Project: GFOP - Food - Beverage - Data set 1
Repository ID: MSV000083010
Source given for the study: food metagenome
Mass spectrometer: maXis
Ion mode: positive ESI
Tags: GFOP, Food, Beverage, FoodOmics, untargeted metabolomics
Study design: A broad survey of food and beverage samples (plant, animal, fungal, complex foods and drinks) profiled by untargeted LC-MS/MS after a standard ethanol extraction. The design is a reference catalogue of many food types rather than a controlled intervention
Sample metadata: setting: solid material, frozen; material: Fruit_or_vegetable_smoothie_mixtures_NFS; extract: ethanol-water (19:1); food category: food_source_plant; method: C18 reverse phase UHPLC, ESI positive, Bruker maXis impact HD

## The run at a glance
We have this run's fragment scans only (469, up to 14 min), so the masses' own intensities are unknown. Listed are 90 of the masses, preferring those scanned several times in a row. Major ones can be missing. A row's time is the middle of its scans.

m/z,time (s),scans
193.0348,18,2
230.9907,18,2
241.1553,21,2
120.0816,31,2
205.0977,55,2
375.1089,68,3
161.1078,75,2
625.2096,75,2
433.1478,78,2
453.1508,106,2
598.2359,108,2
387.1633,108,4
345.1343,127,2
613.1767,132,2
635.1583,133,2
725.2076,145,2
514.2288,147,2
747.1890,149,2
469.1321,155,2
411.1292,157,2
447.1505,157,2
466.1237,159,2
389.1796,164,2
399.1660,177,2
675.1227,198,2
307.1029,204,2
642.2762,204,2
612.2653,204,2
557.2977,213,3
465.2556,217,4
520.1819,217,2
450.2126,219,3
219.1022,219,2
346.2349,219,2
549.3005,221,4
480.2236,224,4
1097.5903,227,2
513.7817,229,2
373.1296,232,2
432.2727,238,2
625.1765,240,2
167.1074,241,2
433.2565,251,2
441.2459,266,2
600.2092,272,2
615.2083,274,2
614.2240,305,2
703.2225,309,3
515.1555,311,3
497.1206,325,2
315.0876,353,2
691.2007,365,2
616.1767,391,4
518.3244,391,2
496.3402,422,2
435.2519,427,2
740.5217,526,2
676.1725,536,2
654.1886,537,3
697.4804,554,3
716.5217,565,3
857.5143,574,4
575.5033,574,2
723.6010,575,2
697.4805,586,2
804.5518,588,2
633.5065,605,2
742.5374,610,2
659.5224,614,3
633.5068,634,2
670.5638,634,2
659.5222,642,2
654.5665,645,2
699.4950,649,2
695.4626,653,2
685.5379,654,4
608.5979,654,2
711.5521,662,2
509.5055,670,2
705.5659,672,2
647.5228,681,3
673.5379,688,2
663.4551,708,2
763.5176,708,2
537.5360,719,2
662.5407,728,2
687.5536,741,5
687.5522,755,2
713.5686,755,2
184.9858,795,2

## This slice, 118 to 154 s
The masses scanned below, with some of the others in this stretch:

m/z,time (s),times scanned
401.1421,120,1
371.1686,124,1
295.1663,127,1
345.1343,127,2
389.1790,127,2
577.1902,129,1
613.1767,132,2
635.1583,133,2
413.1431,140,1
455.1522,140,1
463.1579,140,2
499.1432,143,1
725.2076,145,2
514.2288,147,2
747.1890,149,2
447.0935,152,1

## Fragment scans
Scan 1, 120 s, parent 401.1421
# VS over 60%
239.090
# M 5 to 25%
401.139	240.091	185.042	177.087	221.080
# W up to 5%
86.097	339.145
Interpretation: Likely formula C16H26O10 ([M+Na]+, ion C16H26NaO10+).
Annotated peaks:
  185.042 C6H10NaO5+
  221.080 C10H14NaO4+
  239.090 C10H16NaO5+
  401.139 C16H26NaO10+ (precursor)

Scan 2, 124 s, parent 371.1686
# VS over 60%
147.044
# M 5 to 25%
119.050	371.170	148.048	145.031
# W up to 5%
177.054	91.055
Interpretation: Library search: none. No formula scored well.

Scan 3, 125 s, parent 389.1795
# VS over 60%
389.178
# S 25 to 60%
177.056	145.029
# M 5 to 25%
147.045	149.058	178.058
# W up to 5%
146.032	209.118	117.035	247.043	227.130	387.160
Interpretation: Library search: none. Ranked ion formulas (unconfirmed): C16H30NaO9+ 0.43.

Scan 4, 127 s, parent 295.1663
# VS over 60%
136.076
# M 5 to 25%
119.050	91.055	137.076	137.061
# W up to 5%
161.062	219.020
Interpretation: H-Tyr-Leu-OH, CC(C)CC(NC(=O)C(N)Cc1ccc(O)cc1)C(=O)O or a close isomer (C15H22N2O4, [M+H]+).
Annotated peaks:
  91.055 C7H7+
  119.050 C8H7O+
  136.076 C8H10NO+
  137.061 C8H9O2+
Possible structures for C15H22N2O4 [M+H]+ (probability):
  H-Tyr-Leu-OH, CC(C)CC(NC(=O)C(N)Cc1ccc(O)cc1)C(=O)O (40%)
  H-Tyr-Ile-OH, CCC(C)C(NC(=O)C(N)Cc1ccc(O)cc1)C(=O)O (9%)
  none of these (51%)

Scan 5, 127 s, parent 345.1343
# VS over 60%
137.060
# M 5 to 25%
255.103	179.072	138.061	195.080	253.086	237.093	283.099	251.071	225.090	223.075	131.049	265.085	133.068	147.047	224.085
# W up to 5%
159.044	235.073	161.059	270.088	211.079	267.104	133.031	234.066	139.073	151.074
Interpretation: Likely formula C19H20O6 ([M+H]+, ion C19H21O6+).
Annotated peaks:
  131.049 C9H7O+
  137.060 C8H9O2+
  159.044 C10H7O2+
  179.072 C10H11O3+
  237.093 C16H13O2+
  251.071 C16H11O3+
  253.086 C16H13O3+ (C3H8O3 lost)
  255.103 C16H15O3+ (C3H6O3 lost)
  283.099 C17H15O4+ (C2H6O2 lost)

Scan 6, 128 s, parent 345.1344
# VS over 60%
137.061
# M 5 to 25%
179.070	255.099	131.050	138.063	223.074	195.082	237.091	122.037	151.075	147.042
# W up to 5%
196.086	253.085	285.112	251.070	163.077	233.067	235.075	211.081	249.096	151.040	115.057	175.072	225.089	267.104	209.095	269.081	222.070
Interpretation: Likely formula C19H20O6 ([M+H]+, ion C19H21O6+).
Annotated peaks:
  131.050 C9H7O+
  137.061 C8H9O2+
  151.075 C9H11O2+
  179.070 C10H11O3+
  195.082 C14H11O+
  237.091 C16H13O2+
  251.070 C16H11O3+
  285.112 C17H17O4+ (C2H4O2 lost)

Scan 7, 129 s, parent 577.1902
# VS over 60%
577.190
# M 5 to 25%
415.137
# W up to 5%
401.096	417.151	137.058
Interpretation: Tentative composition C26H34NaO13+.
Annotated peaks:
  137.058 C6H10NaO2+
  415.137 C20H24NaO8+
  577.190 C26H34NaO13+ (precursor)
Possible structures for C26H34O13 [M+Na]+ (probability):
  COC(=O)C1=CCC(OC2OC(CO)C(O)C(O)C2O)C(CC=O)C1CC(=O)OCCc1ccc(O)c(O)c1 (7%)
  COC(=O)C1=CCC(OC2OC(CO)C(O)C(O)C2O)C2(OC2C)C1CC(=O)OCCc1ccc(O)c(O)c1 (in silico) (6%)
  none of these (87%)

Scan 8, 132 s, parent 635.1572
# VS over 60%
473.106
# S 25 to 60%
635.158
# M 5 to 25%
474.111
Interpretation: Likely formula C27H32O16 ([M+Na]+, ion C27H32NaO16+). Likely class: Flavonoids. Another ion of the same compound would help confirm this.
Annotated peaks:
  473.106 C21H22NaO11+
  635.158 C27H32NaO16+ (precursor)

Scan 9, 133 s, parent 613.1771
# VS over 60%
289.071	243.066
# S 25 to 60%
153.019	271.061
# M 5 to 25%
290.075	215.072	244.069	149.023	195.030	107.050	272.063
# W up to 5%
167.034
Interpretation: Appears at about the same time as scan 8, and together they fit one molecule, C27H32O16, as [M+Na]+ there and [M+H]+ here. That would make the ion C27H33O16+.
Annotated peaks:
  107.050 C7H7O+
  149.023 C8H5O3+
  153.019 C7H5O4+
  195.030 C9H7O5+
  215.072 C13H11O3+
  243.066 C14H11O4+
  271.061 C15H11O5+
  289.071 C15H13O6+

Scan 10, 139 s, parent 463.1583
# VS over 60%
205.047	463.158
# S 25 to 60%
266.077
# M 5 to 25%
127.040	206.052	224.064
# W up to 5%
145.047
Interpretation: Tentatively COc1cc(C(O)C(CO)Oc2c(OC)cc(C(O)C(O)CO)cc2OC)ccc1O (C21H28O10, [M+Na]+). This scan alone may not settle the call.
Annotated peaks:
  127.040 C6H7O3+
  145.047 C4H10NaO4+
  205.047 C9H10NaO4+
  266.077 C11H15NaO6+•
  463.158 C21H28NaO10+ (precursor)
Possible structures for C21H28O10 [M+Na]+ (probability):
  COc1cc(C(O)C(CO)Oc2c(OC)cc(C(O)C(O)CO)cc2OC)ccc1O (55%)
  none of these (45%)

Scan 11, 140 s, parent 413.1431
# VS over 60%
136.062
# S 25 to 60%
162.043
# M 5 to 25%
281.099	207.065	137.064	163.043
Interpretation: Neutral formula C15H20N6O8 ([M+H]+); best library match N6-Threonylcarbamoyladenosine, SMILES CC(O)C(NC(=O)Nc1ncnc2c1ncn2C1OC(CO)C(O)C1O)C(=O)O.
Annotated peaks:
  136.062 C5H6N5+ protonated adenine
  162.043 C8H6N2O2+•
  281.099 C9H17N2O8+

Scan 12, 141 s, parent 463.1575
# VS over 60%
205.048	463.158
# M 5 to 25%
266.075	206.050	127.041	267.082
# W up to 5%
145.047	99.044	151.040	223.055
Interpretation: [M+Na]+ of C21H28O10; a weak lead is COc1cc(C(O)C(CO)Oc2c(OC)cc(C(O)C(O)CO)cc2OC)ccc1O or something close to it.
Annotated peaks:
  99.044 C5H7O2+
  127.041 C6H7O3+
  145.047 C4H10NaO4+
  151.040 C8H7O3+
  205.048 C9H10NaO4+
  463.158 C21H28NaO10+ (precursor)
Possible structures for C21H28O10 [M+Na]+ (probability):
  COc1cc(C(O)C(CO)Oc2c(OC)cc(C(O)C(O)CO)cc2OC)ccc1O (35%)
  none of these (65%)

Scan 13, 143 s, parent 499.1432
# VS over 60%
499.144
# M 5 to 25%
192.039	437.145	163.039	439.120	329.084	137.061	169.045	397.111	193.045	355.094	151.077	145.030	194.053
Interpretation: The ion is C20H28NaO13+.

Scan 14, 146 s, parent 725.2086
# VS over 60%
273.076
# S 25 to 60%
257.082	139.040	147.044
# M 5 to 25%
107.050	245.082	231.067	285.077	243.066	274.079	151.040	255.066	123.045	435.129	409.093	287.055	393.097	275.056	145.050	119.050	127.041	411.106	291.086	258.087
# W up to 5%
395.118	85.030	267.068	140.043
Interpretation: Likely formula C36H36O16 ([M+H]+, ion C36H37O16+).
Annotated peaks:
  85.030 C4H5O2+
  107.050 C7H7O+
  119.050 C8H7O+
  123.045 C7H7O2+
  139.040 C7H7O3+
  145.050 C6H9O4+
  147.044 C9H7O2+
  151.040 C8H7O3+
  231.067 C13H11O4+
  243.066 C14H11O4+
  245.082 C14H13O4+
  255.066 C15H11O4+
  257.082 C15H13O4+
  273.076 C15H13O5+
  275.056 C14H11O6+
  285.077 C16H13O5+
  287.055 C15H11O6+
  393.097 C22H17O7+
  395.118 C15H23O12+
  409.093 C22H17O8+
  435.129 C21H23O10+
Possible structures for C36H36O16 [M+H]+ (probability):
  OCC1OC(OC2Cc3c(O)cc(O)c(C4c5c(O)cc(O)cc5OC(c5ccc(O)cc5)C4O)c3OC2c2ccc(O)c(O)c2)C(O)C(O)C1O (9%)
  OCC1OC(OC2C(c3ccc(O)cc3)Oc3cc(O)cc(O)c3C2c2c(O)cc(O)c3c2OC(c2ccc(O)c(O)c2)C(O)C3)C(O)C(O)C1O (4%)
  none of these (87%)

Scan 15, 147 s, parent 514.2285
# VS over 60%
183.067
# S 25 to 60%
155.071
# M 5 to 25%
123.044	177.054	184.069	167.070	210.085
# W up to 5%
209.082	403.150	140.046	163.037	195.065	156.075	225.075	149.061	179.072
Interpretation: Likely formula C24H32O11 ([M+NH4]+, ion C24H36NO11+).
Annotated peaks:
  123.044 C7H7O2+
  155.071 C8H11O3+
  167.070 C9H11O3+
  183.067 C9H11O4+
  209.082 C11H13O4+

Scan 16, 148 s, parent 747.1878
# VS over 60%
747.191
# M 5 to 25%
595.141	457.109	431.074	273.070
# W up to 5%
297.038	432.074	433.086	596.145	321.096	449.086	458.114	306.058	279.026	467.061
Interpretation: Comes out with scan 14, and the two masses fit one molecule, C36H36O16, as [M+H]+ there and [M+Na]+ here. That would make the ion C36H36NaO16+.
Annotated peaks:
  297.038 C14H10NaO6+
  321.096 C14H18NaO7+
  431.074 C22H16NaO8+
  433.086 C13H21O16+
  449.086 C22H18NaO9+
  747.191 C36H36NaO16+ (precursor)

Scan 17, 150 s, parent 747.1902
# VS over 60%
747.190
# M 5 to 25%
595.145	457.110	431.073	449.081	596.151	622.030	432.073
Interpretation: Comes out with scan 14, and together they fit one molecule, C36H36O16, as [M+H]+ there and [M+Na]+ here. So this ion is probably C36H36NaO16+.

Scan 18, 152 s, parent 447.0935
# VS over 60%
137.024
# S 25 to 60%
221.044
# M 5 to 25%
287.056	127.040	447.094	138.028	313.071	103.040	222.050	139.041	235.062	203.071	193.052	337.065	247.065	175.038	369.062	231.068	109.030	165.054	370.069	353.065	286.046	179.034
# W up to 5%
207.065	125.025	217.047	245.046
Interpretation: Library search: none. No formula scored well. Low-mass fragments fit 127.040 C6H7O3+, 103.040 C4H7O3+.

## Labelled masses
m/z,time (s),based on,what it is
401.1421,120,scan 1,probably C16H26O10 [M+Na]+
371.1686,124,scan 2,unassigned
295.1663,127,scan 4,"H-Tyr-Leu-OH or an isomer, C15H22N2O4 [M+H]+"
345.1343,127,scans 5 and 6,probably C19H20O6 [M+H]+
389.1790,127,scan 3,unassigned
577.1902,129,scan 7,tentatively C26H34NaO13+
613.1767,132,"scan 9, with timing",probably [M+H]+ of the molecule that gives 635.1583 (C27H32O16)
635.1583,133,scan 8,probably C27H32O16 [M+Na]+
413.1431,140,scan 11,"putatively N6-Threonylcarbamoyladenosine, C15H20N6O8 [M+H]+"
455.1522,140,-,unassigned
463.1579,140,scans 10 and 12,"tentatively COc1cc(C(O)C(CO)Oc2c(OC)cc(C(O)C(O)CO)cc2OC)ccc1O, C21H28O10 [M+Na]+"
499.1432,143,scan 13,probably C20H28NaO13+
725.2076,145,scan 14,probably C36H36O16 [M+H]+
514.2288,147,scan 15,probably C24H32O11 [M+NH4]+
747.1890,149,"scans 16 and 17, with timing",probably [M+Na]+ of the molecule that gives 725.2076 (C36H36O16)
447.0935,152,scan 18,unassigned

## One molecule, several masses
- At 133 s, 2 masses probably come from one molecule, C27H32O16: 635.1583 [M+Na]+ and 613.1767 [M+H]+.
- At 145 s, 2 masses probably come from one molecule, C36H36O16: 725.2076 [M+H]+ and 747.1890 [M+Na]+.